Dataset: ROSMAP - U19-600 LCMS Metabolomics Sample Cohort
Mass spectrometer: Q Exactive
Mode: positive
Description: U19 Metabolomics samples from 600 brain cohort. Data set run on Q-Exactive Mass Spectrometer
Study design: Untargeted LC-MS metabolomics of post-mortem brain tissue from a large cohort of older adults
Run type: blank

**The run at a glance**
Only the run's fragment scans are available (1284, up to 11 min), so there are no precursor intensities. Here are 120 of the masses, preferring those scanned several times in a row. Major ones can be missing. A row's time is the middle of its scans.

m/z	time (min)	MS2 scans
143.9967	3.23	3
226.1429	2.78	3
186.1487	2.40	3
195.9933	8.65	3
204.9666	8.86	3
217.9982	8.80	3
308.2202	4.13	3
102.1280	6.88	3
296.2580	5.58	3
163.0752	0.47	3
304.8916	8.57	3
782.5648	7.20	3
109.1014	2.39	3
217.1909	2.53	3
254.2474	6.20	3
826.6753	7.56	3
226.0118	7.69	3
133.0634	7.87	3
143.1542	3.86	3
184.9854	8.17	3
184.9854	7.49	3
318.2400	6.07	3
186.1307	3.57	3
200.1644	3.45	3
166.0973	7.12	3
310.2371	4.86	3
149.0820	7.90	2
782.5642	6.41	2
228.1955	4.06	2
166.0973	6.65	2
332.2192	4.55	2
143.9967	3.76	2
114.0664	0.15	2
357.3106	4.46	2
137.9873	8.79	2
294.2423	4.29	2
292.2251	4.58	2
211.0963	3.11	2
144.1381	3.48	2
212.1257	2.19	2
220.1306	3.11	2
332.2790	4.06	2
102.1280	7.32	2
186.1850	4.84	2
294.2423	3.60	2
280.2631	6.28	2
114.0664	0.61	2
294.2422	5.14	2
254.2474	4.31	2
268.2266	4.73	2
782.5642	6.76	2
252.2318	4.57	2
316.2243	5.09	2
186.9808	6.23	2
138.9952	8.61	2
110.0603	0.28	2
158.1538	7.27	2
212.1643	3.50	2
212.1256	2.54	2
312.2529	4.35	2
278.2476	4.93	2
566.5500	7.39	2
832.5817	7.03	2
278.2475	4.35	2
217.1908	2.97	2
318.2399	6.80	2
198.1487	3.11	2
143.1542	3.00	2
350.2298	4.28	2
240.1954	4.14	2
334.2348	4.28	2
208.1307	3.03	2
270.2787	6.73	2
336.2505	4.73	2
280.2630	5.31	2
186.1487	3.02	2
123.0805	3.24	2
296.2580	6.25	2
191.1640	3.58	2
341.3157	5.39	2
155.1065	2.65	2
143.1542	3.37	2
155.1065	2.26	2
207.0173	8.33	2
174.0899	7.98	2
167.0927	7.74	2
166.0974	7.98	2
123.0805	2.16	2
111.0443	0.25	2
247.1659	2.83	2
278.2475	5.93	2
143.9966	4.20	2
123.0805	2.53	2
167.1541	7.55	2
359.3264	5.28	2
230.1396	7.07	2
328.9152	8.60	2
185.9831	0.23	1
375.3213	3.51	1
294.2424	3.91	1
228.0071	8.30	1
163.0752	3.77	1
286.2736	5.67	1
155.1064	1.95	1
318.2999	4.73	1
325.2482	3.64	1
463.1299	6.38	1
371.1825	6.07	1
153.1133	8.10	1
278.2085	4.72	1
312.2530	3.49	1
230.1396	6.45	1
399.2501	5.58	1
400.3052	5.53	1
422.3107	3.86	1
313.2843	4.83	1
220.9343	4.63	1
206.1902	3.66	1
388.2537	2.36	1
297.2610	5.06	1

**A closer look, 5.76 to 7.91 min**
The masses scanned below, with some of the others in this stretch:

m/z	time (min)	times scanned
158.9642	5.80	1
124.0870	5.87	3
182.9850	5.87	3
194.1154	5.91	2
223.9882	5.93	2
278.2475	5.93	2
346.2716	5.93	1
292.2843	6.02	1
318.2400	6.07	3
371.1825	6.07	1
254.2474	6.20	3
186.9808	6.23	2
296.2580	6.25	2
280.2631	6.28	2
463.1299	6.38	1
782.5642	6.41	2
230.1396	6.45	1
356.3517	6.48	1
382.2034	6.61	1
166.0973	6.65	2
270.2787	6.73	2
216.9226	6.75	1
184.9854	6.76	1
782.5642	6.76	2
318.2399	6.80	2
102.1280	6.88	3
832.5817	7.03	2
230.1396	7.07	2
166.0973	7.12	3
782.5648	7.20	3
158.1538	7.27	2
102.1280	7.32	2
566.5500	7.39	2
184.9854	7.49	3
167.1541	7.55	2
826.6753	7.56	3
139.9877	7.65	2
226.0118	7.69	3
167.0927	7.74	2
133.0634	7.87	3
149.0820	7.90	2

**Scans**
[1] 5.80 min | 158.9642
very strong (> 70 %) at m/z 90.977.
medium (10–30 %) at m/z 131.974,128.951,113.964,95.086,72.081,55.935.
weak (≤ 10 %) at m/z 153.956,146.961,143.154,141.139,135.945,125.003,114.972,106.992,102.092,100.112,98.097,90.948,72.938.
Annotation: Reads as salt cluster ion. This scan alone may not settle the call. Estimated probability 0.78.

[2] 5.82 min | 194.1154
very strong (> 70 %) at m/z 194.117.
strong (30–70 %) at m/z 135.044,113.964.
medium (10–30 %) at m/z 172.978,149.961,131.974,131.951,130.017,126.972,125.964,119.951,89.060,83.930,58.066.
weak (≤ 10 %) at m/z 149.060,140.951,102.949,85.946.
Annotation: Reads as inorganic or metal-containing ion. This scan alone may not settle the call. Estimated probability 0.78.

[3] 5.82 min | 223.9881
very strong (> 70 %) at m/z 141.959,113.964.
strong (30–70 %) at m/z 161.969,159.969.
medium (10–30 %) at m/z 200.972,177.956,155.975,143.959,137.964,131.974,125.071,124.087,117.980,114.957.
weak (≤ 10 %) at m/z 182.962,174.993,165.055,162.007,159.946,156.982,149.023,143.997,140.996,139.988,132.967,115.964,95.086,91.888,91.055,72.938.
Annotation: Reads as inorganic or metal-containing ion. Estimated probability 0.80.

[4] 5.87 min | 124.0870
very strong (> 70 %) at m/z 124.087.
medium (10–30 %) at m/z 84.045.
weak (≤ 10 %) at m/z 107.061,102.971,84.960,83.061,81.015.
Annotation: Tentative composition C6H10N3+.

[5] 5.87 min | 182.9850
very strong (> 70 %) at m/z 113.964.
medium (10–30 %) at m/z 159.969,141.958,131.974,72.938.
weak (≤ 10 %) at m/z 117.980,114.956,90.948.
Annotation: Reads as inorganic or metal-containing ion. Estimated probability 0.80.

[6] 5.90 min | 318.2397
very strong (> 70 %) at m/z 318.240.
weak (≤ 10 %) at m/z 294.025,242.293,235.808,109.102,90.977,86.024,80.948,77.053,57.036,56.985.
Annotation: Composition C18H33NNaO2+; not identified further. Another ion of the same compound would help confirm this.

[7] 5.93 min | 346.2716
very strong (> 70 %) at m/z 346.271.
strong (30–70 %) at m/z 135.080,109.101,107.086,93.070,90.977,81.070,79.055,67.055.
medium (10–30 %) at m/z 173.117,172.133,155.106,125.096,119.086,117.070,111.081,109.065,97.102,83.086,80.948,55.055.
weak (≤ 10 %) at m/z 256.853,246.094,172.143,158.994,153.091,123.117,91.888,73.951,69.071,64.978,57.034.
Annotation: Tentatively the lipid NAE 18:2 (C20H37NO2, [M+Na]+). Another ion of the same compound would help confirm this. Estimated probability 0.52.
Annotated peaks:
55.055 C4H7+
57.034 C3H5O+
67.055 C5H7+
69.071 C5H9+
79.055 C6H7+
81.070 C6H9+
83.086 C6H11+
93.070 C7H9+
97.102 C7H13+
107.086 C8H11+
109.065 C7H9O+
109.101 C8H13+
111.081 C7H11O+
117.070 C9H9+
119.086 C9H11+
123.117 C9H15+
125.096 C8H13O+
135.080 C9H11O+
153.091 C9H13O2+ loss of C11H24NNa
155.106 C9H15O2+ loss of C11H22NNa
172.133 C9H18NO2+ loss of C11H19Na
346.271 precursor

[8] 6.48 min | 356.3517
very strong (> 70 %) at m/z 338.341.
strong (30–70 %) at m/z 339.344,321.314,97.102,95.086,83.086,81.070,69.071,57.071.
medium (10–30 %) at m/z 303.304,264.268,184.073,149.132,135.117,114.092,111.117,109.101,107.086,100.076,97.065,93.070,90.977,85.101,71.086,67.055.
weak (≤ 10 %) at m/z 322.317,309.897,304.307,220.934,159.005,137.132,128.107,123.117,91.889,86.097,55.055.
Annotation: C22H46NO2+; most likely C22H45NO2 as [M+H]+. No structure assigned. Estimated probability 0.90. Class: Fatty Acyls.
Annotated peaks:
55.055 C4H7+
57.071 C4H9+
67.055 C5H7+
69.071 C5H9+
71.086 C5H11+
81.070 C6H9+
83.086 C6H11+
85.101 C6H13+
86.097 C5H12N+
93.070 C7H9+
95.086 C7H11+
97.065 C6H9O+
97.102 C7H13+
100.076 C5H10NO+
107.086 C8H11+
109.101 C8H13+
111.117 C8H15+
114.092 C6H12NO+
123.117 C9H15+
128.107 C7H14NO+
135.117 C10H15+
137.132 C10H17+
149.132 C11H17+
303.304 C22H39+ loss of 2 H2O + NH3
338.341 C22H44NO+ loss of H2O

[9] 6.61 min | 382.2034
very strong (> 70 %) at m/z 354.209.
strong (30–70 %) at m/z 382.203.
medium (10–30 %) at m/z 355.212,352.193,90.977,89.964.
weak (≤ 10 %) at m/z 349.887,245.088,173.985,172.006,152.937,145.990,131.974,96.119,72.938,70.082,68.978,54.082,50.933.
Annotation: Losses from the precursor: CO to 354.209, CH2O to 352.193. No formula scored well. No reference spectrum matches.

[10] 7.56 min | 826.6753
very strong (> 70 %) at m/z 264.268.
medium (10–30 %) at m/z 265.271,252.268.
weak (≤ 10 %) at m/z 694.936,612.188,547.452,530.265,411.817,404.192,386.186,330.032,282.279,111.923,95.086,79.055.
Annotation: Composition C48H92NO9+; not identified further.

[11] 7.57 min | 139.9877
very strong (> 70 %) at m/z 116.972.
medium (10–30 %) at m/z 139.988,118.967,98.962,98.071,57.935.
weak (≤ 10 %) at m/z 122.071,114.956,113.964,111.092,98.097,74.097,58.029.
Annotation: Reads as inorganic or metal-containing ion. Estimated probability 0.80.

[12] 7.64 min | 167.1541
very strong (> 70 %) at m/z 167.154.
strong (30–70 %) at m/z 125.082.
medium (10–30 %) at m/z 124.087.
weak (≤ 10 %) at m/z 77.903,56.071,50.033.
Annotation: Tentative composition C10H19N2+. This scan alone may not settle the call.

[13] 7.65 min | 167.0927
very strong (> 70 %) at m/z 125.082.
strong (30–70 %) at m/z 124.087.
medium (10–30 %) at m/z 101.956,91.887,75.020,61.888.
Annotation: C7H11N4O+; most likely C7H10N4O as [M+H]+. No structure assigned. Estimated probability 0.81.
Chance of each structure for C7H10N4O [M+H]+:
N-(2-amino-6-methylpyrimidin-4-yl)acetamide, CC(=O)Nc1cc(C)nc(N)n1 (0.07)
CC(=O)Nc1nnc(C)c(C)n1 (in silico) (0.03)
other (0.90)
Annotated peaks:
124.087 C6H10N3+ loss of HNCO
125.082 C5H9N4+ loss of C2H2O

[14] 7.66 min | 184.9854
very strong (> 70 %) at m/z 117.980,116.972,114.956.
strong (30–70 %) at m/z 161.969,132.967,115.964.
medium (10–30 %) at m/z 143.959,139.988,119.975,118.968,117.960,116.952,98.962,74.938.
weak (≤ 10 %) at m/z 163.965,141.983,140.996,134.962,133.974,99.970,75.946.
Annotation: Reads as inorganic or metal-containing ion. Estimated probability 0.80.

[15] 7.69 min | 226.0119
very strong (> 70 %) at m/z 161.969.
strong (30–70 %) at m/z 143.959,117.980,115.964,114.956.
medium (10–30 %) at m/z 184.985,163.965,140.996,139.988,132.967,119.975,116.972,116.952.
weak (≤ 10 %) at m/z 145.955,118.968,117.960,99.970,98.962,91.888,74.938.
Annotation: Reads as inorganic or metal-containing ion. Estimated probability 0.80.

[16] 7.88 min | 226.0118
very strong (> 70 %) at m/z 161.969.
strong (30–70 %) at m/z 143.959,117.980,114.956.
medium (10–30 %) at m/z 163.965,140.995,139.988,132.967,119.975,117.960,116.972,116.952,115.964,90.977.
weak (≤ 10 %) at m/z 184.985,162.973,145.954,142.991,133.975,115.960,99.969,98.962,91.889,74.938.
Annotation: Reads as inorganic or metal-containing ion. Estimated probability 0.80.

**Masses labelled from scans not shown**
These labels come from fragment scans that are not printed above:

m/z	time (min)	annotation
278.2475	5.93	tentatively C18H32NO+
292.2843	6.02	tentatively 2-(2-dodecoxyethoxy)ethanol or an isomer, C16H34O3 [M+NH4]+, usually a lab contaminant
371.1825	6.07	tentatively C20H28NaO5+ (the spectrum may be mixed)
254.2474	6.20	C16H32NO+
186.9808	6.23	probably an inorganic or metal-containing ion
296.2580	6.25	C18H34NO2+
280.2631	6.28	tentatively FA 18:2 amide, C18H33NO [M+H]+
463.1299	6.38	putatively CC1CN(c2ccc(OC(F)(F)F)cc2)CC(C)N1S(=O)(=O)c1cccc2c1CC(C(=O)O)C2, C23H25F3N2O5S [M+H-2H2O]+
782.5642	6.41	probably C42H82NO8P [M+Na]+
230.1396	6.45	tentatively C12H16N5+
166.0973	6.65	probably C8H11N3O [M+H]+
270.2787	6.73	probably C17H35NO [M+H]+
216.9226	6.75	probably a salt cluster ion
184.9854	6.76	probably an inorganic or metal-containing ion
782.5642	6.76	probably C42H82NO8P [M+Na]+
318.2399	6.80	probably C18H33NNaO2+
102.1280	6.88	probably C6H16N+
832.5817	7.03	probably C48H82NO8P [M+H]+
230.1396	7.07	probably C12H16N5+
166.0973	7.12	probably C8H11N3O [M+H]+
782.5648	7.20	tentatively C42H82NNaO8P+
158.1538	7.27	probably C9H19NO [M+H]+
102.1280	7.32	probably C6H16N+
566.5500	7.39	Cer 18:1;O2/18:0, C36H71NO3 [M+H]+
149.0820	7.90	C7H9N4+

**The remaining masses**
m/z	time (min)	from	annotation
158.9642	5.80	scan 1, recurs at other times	probably a salt cluster ion (perhaps background, or a peak's tail)
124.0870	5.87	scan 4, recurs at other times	tentatively C6H10N3+ (perhaps background, or a peak's tail)
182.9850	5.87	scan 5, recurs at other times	probably an inorganic or metal-containing ion (perhaps background, or a peak's tail)
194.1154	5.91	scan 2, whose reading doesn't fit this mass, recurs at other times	not assigned (perhaps background, or a peak's tail)
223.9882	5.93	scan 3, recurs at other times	probably an inorganic or metal-containing ion (perhaps background, or a peak's tail)
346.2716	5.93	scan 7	tentatively NAE 18:2, C20H37NO2 [M+Na]+
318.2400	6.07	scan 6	probably C18H33NNaO2+
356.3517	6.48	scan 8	probably C22H45NO2 [M+H]+
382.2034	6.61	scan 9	not assigned
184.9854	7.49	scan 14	probably an inorganic or metal-containing ion
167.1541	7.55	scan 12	tentatively C10H19N2+
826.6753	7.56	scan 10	probably C48H92NO9+
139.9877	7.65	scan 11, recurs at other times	probably an inorganic or metal-containing ion (perhaps background, or a peak's tail)
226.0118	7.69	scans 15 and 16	probably an inorganic or metal-containing ion
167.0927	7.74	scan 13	probably C7H10N4O [M+H]+
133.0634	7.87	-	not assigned